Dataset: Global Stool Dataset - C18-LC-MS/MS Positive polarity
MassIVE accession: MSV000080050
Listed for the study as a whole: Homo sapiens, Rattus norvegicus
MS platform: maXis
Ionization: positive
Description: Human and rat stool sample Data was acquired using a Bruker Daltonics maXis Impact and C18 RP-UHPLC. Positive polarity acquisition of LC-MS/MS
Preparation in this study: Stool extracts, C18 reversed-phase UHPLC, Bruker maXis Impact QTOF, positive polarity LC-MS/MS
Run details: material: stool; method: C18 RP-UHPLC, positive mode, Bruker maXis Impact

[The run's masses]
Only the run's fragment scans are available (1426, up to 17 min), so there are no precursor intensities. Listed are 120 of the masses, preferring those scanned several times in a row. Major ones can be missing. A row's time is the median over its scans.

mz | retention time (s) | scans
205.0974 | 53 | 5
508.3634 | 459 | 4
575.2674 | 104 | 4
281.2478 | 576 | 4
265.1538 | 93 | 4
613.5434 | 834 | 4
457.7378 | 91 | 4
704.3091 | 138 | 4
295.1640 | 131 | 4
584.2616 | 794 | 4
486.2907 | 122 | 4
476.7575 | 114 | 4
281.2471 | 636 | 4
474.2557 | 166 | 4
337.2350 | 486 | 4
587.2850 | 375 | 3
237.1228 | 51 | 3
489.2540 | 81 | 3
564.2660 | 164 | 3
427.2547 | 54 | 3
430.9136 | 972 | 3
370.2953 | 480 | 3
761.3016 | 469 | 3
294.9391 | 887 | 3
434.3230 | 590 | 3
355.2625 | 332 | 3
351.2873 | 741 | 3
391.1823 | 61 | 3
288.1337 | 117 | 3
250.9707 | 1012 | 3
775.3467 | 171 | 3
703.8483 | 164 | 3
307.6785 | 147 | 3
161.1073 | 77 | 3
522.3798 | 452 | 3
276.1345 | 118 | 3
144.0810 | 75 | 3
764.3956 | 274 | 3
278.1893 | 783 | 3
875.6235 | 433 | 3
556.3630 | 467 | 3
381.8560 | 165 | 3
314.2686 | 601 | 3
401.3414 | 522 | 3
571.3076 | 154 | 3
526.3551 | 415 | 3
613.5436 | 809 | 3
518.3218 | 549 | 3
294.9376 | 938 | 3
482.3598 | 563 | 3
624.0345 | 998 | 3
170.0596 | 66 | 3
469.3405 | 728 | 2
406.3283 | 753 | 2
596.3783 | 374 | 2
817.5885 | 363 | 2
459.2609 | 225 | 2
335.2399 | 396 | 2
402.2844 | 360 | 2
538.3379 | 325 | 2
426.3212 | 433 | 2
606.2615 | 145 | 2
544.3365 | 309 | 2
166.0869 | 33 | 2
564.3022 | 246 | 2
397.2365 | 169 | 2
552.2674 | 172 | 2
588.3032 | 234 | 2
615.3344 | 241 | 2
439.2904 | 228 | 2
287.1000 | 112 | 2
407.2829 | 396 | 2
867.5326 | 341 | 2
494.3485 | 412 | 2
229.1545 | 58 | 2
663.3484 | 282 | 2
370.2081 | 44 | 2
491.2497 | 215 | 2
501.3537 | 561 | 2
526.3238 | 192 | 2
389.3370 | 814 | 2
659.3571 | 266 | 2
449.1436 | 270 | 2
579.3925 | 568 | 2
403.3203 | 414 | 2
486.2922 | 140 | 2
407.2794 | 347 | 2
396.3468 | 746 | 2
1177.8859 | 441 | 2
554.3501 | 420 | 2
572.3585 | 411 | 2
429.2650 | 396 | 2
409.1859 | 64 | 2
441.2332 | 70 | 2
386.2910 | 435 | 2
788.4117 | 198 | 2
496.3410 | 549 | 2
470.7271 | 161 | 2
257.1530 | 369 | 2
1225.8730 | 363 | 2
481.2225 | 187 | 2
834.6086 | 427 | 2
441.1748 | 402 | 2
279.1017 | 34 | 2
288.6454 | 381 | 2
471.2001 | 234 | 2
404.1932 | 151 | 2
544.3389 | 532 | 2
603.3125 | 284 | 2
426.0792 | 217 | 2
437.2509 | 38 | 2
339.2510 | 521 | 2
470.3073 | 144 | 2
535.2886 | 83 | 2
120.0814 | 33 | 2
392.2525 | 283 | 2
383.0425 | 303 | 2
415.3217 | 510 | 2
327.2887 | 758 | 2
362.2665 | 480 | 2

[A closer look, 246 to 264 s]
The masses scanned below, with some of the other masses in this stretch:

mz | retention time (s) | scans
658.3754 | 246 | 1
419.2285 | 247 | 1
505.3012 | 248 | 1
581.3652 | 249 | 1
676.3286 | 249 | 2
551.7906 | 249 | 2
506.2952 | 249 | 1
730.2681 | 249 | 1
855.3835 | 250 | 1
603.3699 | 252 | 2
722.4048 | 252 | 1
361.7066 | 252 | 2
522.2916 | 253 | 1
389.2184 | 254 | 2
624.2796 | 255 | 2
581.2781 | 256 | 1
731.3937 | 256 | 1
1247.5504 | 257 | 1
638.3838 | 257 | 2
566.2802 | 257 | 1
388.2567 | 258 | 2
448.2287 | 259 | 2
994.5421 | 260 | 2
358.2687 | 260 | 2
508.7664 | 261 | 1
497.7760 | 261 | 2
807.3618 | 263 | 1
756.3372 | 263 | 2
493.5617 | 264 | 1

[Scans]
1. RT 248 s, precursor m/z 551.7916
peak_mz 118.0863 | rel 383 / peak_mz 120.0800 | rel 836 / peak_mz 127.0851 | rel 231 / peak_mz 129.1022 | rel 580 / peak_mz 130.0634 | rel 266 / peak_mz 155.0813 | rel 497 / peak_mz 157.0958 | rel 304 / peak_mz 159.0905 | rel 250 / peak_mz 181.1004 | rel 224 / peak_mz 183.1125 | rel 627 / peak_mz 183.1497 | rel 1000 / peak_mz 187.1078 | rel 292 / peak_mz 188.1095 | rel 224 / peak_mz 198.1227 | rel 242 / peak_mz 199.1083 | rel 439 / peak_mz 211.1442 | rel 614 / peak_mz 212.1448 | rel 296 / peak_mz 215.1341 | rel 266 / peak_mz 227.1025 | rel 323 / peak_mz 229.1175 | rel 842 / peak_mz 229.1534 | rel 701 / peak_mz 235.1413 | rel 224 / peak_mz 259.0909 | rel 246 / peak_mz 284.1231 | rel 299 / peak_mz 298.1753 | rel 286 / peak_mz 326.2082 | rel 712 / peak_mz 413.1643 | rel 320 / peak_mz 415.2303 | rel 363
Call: Low-mass fragments fit 120.0800 C8H10N+, 118.0863 C5H12NO2+. No confident formula. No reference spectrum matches.

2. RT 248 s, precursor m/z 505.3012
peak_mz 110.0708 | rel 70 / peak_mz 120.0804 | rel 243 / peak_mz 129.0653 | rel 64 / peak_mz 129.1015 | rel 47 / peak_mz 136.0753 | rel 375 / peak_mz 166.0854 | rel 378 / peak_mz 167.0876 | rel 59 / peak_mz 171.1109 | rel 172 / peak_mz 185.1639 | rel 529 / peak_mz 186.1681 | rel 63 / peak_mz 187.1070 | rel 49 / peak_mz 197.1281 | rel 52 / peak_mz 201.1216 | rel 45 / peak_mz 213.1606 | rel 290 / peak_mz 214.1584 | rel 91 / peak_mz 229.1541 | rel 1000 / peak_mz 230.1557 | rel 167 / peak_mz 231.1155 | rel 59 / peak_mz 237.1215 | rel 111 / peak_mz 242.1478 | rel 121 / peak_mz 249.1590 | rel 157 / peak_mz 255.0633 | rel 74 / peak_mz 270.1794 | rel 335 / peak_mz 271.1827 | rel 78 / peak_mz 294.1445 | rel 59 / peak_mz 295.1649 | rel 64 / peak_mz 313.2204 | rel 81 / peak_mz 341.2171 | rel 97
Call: Ion formula probably C26H41N4O6+. This spectrum alone may not be enough to confirm it.
Annotated peaks:
  341.2171: C16H29N4O4+
  295.1649: C15H23N2O4+
  294.1445: C14H20N3O4+
  270.1794: C13H24N3O3+
  249.1590: C14H21N2O2+
  242.1478: C11H20N3O3+
  237.1215: C12H17N2O3+
  231.1155: C18H15+
  229.1541: C11H21N2O3+
  214.1584: C15H20N+
  213.1606: C11H21N2O2+
  201.1216: C9H17N2O3+
  197.1281: C10H17N2O2+
  187.1070: C8H15N2O3+
  185.1639: C10H21N2O+
  166.0854: C9H12NO2+
  136.0753: C8H10NO+
  129.1015: C6H13N2O+
  129.0653: C5H9N2O2+
  120.0804: C8H10N+
  110.0708: C5H8N3+

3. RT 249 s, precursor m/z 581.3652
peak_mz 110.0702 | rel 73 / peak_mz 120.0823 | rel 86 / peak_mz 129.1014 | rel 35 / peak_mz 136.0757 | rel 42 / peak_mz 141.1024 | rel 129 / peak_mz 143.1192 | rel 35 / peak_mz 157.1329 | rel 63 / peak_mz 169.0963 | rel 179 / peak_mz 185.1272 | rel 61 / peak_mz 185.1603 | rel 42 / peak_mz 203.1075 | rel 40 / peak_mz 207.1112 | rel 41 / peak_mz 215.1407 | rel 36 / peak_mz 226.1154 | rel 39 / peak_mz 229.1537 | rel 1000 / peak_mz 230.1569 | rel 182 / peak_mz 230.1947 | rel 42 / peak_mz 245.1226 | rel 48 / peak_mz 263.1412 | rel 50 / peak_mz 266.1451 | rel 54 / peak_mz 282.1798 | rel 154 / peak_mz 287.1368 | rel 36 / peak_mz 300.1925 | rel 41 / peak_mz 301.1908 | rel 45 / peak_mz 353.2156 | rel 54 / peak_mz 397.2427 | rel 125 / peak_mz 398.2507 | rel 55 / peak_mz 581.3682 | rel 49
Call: Ion formula probably C28H49N6O7+.
Annotated peaks:
  581.3682: C28H49N6O7+ precursor
  398.2507: C21H36NO6+
  301.1908: C18H25N2O2+
  282.1798: C14H24N3O3+
  266.1451: C8H20N5O5+
  245.1226: C9H17N4O4+
  229.1537: C11H21N2O3+
  185.1272: C9H17N2O2+
  169.0963: C8H13N2O2+
  157.1329: C8H17N2O+
  141.1024: C7H13N2O+
  136.0757: C8H10NO+
  110.0702: C5H8N3+
Structure candidates for C28H48N6O7 [M+H]+, most likely first:
  CC(C)CC(NC(=O)C(C)NC(=O)C1CCCN1C(=O)C(CC(C)C)NC(=O)C(C)N)C(=O)N1CCCC1C(=O)O: 0.12
  CC(C)CC(NC(=O)C1CCCN1C(=O)C(C)NC(=O)C(CC(C)C)NC(=O)C(C)NC(=O)C1CCCN1)C(=O)O (in silico): 0.09
  something else: 0.79

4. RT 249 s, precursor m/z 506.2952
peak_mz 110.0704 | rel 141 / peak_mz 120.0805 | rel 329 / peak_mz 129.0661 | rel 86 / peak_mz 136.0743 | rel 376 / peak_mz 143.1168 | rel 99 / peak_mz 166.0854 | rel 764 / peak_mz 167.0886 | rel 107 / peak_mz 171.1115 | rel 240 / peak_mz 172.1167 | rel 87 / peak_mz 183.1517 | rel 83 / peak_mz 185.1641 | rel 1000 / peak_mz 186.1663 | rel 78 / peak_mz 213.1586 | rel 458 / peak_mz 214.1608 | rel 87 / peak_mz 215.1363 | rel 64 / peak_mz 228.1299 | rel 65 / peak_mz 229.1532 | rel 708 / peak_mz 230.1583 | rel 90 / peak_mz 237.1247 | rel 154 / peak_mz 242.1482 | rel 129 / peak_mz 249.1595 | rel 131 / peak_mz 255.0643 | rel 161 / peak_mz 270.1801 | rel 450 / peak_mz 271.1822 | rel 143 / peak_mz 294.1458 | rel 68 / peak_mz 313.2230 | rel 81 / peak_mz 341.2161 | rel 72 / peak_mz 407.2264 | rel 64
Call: Ion C25H40N5O6+, likely [M+H]+ of C25H39N5O6; structure open. A better scan would help confirm this.
Annotated peaks:
  407.2264: C20H31N4O5+ loss of C5H9NO
  341.2161: C16H29N4O4+
  313.2230: C15H29N4O3+
  270.1801: C13H24N3O3+
  249.1595: C14H21N2O2+
  242.1482: C11H20N3O3+
  237.1247: C12H17N2O3+
  229.1532: C11H21N2O3+
  228.1299: C5H18N5O5+
  213.1586: C11H21N2O2+
  185.1641: C10H21N2O+
  171.1115: C8H15N2O2+
  166.0854: C9H12NO2+
  143.1168: C7H15N2O+
  136.0743: C6H8N4+•
  129.0661: C5H9N2O2+
  120.0805: C8H10N+
  110.0704: C5H8N3+

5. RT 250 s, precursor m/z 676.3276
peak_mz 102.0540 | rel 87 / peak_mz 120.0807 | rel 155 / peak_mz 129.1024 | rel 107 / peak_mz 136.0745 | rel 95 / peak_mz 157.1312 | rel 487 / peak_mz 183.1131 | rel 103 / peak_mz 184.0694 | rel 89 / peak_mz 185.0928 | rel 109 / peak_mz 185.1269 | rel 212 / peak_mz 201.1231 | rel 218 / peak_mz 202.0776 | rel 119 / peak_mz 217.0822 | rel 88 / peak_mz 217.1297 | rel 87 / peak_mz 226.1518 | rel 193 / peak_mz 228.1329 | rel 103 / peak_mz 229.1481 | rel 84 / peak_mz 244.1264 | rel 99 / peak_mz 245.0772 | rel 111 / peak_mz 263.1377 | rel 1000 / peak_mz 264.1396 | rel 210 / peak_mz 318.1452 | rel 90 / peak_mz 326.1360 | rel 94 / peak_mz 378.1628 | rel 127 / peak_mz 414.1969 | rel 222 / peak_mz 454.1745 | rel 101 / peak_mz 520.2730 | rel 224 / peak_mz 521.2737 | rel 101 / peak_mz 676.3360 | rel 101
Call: Ion C31H46N7O10+, likely [M+H]+ of C31H45N7O10; structure open. Likely class: Peptidomimetics. A better scan would help confirm this.
Annotated peaks:
  676.3360: C31H46N7O10+ precursor
  454.1745: C22H24N5O6+
  414.1969: C17H28N5O7+
  263.1377: C14H19N2O3+
  244.1264: C5H18N5O6+
  228.1329: C10H18N3O3+
  226.1518: C6H20N5O4+
  217.1297: C8H17N4O3+
  201.1231: C9H17N2O3+
  185.0928: C8H13N2O3+
  183.1131: C9H15N2O2+
  136.0745: C8H10NO+
  129.1024: C6H13N2O+
  120.0807: C8H10N+
  102.0540: C4H8NO2+

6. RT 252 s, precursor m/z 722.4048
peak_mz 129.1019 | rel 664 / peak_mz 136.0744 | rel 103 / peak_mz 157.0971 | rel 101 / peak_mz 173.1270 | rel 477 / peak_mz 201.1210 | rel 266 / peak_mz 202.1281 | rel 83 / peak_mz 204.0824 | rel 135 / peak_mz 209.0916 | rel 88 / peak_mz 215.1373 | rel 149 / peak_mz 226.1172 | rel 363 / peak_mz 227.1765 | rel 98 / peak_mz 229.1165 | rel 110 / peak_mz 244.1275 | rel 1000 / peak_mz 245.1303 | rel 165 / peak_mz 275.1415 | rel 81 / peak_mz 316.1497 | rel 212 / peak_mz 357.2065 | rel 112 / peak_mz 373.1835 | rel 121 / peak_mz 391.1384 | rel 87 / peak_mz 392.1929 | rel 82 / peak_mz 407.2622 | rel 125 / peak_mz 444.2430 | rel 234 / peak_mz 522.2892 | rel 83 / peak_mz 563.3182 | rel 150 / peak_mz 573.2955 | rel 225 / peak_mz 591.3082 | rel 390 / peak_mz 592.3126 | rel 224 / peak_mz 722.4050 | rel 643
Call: Ion C34H56N7O10+, likely [M+H]+ of C34H55N7O10; structure open.
Annotated peaks:
  722.4050: C34H56N7O10+ precursor
  591.3082: C32H41N5O6+•
  275.1415: C20H19O+
  227.1765: C12H23N2O2+
  226.1172: C10H16N3O3+
  209.0916: C10H13N2O3+
  202.1281: C7H16N5O2+
  157.0971: C7H13N2O2+
  129.1019: C6H13N2O+

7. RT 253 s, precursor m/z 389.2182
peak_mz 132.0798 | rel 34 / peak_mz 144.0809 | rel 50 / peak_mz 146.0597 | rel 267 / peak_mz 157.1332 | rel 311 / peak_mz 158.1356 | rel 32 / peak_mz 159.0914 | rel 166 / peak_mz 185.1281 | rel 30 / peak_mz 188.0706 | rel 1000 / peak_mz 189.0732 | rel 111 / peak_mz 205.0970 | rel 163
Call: [M+H]+ of C20H28N4O4; a weak lead is CC(C)CC(NC(=O)C(C)N)C(=O)NC(Cc1c[nH]c2ccccc12)C(=O)O or something close to it. Likely class: Polypeptides.
Annotated peaks:
  205.0970: C11H13N2O2+
  188.0706: C11H10NO2+
  159.0914: C10H11N2+
  157.1332: C8H17N2O+
  146.0597: C9H8NO+
  144.0809: C10H10N+
Structure candidates for C20H28N4O4 [M+H]+, most likely first:
  CC(C)CC(NC(=O)C(C)N)C(=O)NC(Cc1c[nH]c2ccccc12)C(=O)O: 0.31
  CCC(C)C(NC(=O)C(C)N)C(=O)NC(Cc1c[nH]c2ccccc12)C(=O)O: 0.04
  something else: 0.65

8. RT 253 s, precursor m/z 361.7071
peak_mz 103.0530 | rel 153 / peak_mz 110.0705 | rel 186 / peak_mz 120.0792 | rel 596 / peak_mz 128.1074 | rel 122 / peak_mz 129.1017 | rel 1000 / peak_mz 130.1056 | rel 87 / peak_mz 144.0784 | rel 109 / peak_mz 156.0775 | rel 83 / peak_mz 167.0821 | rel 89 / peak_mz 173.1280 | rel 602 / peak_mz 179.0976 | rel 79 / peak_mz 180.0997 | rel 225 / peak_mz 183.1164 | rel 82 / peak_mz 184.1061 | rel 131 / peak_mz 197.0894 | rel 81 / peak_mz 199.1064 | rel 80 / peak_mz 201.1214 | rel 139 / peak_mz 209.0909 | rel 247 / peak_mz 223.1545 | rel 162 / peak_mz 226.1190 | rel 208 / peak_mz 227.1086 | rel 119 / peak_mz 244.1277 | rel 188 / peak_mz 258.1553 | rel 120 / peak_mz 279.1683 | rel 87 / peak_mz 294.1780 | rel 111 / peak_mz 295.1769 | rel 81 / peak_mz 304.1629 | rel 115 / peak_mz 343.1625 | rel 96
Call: Low-mass fragments fit 128.1074 C7H14NO+, 110.0705 C5H8N3+. No confident formula. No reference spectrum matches.

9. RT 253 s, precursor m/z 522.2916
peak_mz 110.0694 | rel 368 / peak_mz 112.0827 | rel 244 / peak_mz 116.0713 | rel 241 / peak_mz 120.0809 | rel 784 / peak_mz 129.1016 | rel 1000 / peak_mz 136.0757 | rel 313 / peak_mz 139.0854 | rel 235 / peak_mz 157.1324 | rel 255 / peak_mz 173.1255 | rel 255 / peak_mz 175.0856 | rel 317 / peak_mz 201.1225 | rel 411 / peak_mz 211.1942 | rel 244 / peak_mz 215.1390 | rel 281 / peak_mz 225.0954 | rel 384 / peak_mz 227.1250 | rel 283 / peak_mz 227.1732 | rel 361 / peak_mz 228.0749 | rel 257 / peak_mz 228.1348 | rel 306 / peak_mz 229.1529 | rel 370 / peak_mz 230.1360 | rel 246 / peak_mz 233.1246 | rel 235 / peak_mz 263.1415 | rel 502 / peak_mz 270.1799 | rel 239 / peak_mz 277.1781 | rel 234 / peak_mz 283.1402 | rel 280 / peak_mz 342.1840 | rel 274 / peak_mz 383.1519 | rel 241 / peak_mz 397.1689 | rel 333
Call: Low-mass fragments fit 120.0809 C8H10N+, 116.0713 C5H10NO2+. No confident formula. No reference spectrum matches.

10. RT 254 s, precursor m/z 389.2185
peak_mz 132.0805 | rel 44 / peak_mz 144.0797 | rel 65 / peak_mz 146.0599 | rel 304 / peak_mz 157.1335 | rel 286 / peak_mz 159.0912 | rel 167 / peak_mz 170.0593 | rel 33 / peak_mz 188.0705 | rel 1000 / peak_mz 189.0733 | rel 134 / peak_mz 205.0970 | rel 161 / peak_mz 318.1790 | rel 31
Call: [M+H]+ of C20H28N4O4; a weak lead is CC(C)CC(NC(=O)C(C)N)C(=O)NC(Cc1c[nH]c2ccccc12)C(=O)O or something close to it. Likely class: Polypeptides.
Annotated peaks:
  205.0970: C11H13N2O2+
  188.0705: C11H10NO2+
  159.0912: C10H11N2+
  157.1335: C8H17N2O+
  146.0599: C9H8NO+
  144.0797: C10H10N+
  132.0805: C9H10N+
Structure candidates for C20H28N4O4 [M+H]+, most likely first:
  CC(C)CC(NC(=O)C(C)N)C(=O)NC(Cc1c[nH]c2ccccc12)C(=O)O: 0.31
  CCC(C)C(NC(=O)C(C)N)C(=O)NC(Cc1c[nH]c2ccccc12)C(=O)O: 0.04
  something else: 0.65

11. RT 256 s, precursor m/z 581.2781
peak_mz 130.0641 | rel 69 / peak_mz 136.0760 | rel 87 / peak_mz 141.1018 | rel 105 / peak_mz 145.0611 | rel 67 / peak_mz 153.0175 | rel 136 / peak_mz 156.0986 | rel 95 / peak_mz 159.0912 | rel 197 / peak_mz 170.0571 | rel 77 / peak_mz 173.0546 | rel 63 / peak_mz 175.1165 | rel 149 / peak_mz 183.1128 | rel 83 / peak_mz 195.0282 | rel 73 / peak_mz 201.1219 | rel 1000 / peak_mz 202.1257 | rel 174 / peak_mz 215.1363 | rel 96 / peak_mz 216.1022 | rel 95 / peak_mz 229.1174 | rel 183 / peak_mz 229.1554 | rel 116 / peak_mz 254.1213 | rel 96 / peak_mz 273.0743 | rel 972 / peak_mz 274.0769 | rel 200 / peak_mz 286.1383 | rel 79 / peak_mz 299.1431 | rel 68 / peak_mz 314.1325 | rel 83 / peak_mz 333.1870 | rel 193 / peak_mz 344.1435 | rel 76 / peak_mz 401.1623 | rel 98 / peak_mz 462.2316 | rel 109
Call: Low-mass fragments fit 173.0546 C6H9N2O4+, 159.0912 C10H11N2+, 136.0760 C8H10NO+. No confident formula. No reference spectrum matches.

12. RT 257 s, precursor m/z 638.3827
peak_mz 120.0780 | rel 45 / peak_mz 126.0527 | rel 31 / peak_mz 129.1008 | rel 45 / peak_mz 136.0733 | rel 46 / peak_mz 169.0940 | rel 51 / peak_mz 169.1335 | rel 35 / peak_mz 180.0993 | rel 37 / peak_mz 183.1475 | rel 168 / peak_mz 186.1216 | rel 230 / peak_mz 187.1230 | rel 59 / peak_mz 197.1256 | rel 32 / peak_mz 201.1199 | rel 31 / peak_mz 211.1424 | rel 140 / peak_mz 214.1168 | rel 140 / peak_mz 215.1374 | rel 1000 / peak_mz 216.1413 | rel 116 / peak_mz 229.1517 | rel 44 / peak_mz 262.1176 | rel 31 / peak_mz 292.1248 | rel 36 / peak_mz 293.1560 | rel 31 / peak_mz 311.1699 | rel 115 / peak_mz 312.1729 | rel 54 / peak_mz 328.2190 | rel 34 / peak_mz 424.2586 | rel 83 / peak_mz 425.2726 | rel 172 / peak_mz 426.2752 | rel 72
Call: Ion C30H52N7O8+, likely [M+H]+ of C30H51N7O8; structure open.

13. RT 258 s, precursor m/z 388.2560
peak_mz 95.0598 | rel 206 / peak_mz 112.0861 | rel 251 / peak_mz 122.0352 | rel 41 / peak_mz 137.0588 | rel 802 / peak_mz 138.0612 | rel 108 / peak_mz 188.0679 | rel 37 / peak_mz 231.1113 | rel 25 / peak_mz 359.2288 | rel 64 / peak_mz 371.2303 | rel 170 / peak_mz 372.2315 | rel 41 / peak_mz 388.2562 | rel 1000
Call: Mass differences fit NH3 to 371.2303. Low-mass fragments fit 112.0861 C5H10N3+, 95.0598 C5H7N2+. Ranked ion formulas (unconfirmed): C17H34N5O5+ 0.32; C20H35N3NaO3+ 0.19. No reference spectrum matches.

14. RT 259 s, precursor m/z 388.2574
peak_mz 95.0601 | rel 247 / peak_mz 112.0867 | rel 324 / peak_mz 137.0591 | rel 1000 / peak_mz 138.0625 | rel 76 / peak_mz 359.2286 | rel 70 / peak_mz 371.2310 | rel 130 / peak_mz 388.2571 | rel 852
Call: Mass differences fit NH3 to 371.2310. Ranked ion formulas (unconfirmed): C22H34N3O3+ 0.62; C20H35N3NaO3+ 0.26. If right, neutral C22H33N3O3, [M+H]+. If C22H34N3O3+: assigned product ions: 371.2310 C22H31N2O3+, 137.0591 C8H9O2+, 112.0867 C5H10N3+, 95.0601 C5H7N2+. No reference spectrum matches.

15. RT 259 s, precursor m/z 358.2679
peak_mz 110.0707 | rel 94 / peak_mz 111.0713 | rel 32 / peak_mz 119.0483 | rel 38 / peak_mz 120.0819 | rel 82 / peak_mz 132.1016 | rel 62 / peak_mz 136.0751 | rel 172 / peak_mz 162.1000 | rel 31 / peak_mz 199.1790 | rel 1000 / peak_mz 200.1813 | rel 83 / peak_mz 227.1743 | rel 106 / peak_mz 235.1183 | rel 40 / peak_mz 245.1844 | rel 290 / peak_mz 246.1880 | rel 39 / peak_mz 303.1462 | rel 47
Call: Ion C18H36N3O4+, likely [M+H]+ of C18H35N3O4; structure open.
Annotated peaks:
  245.1844: C12H25N2O3+
  227.1743: C12H23N2O2+
  199.1790: C11H23N2O+
  136.0751: C8H10NO+
  132.1016: C6H14NO2+
  110.0707: C5H8N3+
Structure candidates for C18H35N3O4 [M+H]+, most likely first:
  Leu-leu-leu, CC(C)CC(N)C(=O)NC(CC(C)C)C(=O)NC(CC(C)C)C(=O)O: 0.17
  Ile-Ile-Ile, CCC(C)C(N)C(=O)NC(C(=O)NC(C(=O)O)C(C)CC)C(C)CC: 0.03
  something else: 0.80

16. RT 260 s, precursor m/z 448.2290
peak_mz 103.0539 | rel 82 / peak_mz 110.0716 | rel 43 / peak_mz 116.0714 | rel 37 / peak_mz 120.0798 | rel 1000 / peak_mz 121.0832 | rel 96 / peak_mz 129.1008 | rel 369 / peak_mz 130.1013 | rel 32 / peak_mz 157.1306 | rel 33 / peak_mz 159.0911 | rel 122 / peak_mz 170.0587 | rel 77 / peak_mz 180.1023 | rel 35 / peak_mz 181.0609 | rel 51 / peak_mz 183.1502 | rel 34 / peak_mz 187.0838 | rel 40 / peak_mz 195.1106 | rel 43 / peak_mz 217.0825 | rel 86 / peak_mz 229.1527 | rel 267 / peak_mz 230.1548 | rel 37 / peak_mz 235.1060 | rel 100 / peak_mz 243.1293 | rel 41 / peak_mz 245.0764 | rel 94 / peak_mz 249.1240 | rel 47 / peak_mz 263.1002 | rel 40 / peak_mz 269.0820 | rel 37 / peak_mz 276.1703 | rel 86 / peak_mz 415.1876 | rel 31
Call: Low-mass fragments fit 159.0911 C10H11N2+, 103.0539 C8H7+. No confident formula. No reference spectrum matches.

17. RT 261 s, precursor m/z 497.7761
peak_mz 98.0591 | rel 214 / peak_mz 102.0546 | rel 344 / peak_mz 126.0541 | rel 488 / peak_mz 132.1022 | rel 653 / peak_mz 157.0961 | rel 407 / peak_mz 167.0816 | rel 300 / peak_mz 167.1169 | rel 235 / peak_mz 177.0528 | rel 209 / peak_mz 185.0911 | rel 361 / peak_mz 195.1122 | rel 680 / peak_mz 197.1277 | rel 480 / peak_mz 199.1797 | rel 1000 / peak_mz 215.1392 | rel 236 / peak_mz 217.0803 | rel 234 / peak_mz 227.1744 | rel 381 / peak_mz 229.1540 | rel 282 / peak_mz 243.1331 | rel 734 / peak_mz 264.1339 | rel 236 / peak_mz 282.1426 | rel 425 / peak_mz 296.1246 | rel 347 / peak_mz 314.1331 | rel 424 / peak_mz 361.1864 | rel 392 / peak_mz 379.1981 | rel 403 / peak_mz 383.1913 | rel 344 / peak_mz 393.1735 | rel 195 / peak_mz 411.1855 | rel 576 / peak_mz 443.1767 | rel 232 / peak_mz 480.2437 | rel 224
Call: Low-mass fragments fit 132.1022 C6H14NO2+, 102.0546 C4H8NO2+. No confident formula. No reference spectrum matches.

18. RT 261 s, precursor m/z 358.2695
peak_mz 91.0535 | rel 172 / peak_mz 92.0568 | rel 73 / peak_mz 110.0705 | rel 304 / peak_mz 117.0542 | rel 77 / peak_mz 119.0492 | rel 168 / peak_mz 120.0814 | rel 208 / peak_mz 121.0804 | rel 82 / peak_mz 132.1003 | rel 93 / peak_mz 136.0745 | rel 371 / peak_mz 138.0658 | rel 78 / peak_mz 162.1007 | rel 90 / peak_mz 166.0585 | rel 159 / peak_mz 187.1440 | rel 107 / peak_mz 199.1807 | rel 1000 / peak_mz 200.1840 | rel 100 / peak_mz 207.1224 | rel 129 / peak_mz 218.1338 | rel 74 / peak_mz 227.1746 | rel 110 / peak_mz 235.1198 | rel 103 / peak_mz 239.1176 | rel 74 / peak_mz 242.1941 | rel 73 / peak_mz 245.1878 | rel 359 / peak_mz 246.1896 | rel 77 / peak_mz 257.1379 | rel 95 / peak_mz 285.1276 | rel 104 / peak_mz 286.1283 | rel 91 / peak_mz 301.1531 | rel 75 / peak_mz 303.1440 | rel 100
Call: Ion formula probably C18H36N3O4+. A better scan would help confirm this.
Annotated peaks:
  227.1746: C12H23N2O2+
  199.1807: C11H23N2O+
  187.1440: C9H19N2O2+
  138.0658: C6H8N3O+
  136.0745: C8H10NO+
  120.0814: C8H10N+
  119.0492: C8H7O+
  117.0542: C5H9O3+
  110.0705: C5H8N3+
  91.0535: C7H7+
Structure candidates for C18H35N3O4 [M+H]+, most likely first:
  Leu-leu-leu, CC(C)CC(N)C(=O)NC(CC(C)C)C(=O)NC(CC(C)C)C(=O)O: 0.25
  Ile-Ile-Ile, CCC(C)C(N)C(=O)NC(C(=O)NC(C(=O)O)C(C)CC)C(C)CC: 0.12
  Leu-Ile-Ile, CCC(C)C(NC(=O)C(NC(=O)C(N)CC(C)C)C(C)CC)C(=O)O: 0.08
  Leu-Leu-Ile, CCC(C)C(NC(=O)C(CC(C)C)NC(=O)C(N)CC(C)C)C(=O)O: 0.05
  Ile-Ile-Leu, CCC(C)C(N)C(=O)NC(C(=O)NC(CC(C)C)C(=O)O)C(C)CC: 0.03
  something else: 0.47

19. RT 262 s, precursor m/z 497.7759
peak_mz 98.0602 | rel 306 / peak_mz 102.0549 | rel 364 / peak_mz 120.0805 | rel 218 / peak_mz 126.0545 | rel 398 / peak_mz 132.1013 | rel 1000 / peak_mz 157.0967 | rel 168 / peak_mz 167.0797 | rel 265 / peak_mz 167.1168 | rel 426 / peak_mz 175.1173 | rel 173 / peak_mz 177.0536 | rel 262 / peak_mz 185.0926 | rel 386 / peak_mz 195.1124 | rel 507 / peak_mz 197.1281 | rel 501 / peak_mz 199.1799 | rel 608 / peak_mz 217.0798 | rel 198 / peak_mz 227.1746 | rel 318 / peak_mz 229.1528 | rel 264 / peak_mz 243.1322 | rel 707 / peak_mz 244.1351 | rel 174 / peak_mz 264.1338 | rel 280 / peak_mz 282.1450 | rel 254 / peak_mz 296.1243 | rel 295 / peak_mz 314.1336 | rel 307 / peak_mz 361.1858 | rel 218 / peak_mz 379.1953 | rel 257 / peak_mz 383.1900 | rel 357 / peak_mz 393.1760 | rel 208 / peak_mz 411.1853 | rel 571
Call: Low-mass fragments fit 120.0805 C8H10N+, 102.0549 C4H8NO2+. No confident formula. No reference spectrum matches.

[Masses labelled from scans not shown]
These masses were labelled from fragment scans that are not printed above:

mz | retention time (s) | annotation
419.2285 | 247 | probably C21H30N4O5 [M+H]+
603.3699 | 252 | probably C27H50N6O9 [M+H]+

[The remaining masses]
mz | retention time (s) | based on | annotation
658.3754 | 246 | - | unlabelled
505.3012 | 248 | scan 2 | tentatively C26H41N4O6+
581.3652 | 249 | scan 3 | tentatively C28H49N6O7+
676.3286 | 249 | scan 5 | probably C31H45N7O10 [M+H]+
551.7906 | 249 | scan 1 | unlabelled
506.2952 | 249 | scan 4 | probably C25H39N5O6 [M+H]+
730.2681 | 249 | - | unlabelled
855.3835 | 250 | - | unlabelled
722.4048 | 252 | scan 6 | probably C34H55N7O10 [M+H]+
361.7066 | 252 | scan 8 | unlabelled
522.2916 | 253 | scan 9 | unlabelled
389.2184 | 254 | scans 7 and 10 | tentatively CC(C)CC(NC(=O)C(C)N)C(=O)NC(Cc1c[nH]c2ccccc12)C(=O)O or an isomer, C20H28N4O4 [M+H]+
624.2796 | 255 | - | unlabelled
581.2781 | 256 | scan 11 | unlabelled
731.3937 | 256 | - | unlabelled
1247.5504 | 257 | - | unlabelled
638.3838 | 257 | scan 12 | probably C30H51N7O8 [M+H]+
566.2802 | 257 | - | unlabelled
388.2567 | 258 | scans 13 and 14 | unlabelled
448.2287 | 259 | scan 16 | unlabelled
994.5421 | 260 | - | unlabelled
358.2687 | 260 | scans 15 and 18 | probably C18H35N3O4 [M+H]+
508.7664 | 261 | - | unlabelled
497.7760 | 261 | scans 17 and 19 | unlabelled
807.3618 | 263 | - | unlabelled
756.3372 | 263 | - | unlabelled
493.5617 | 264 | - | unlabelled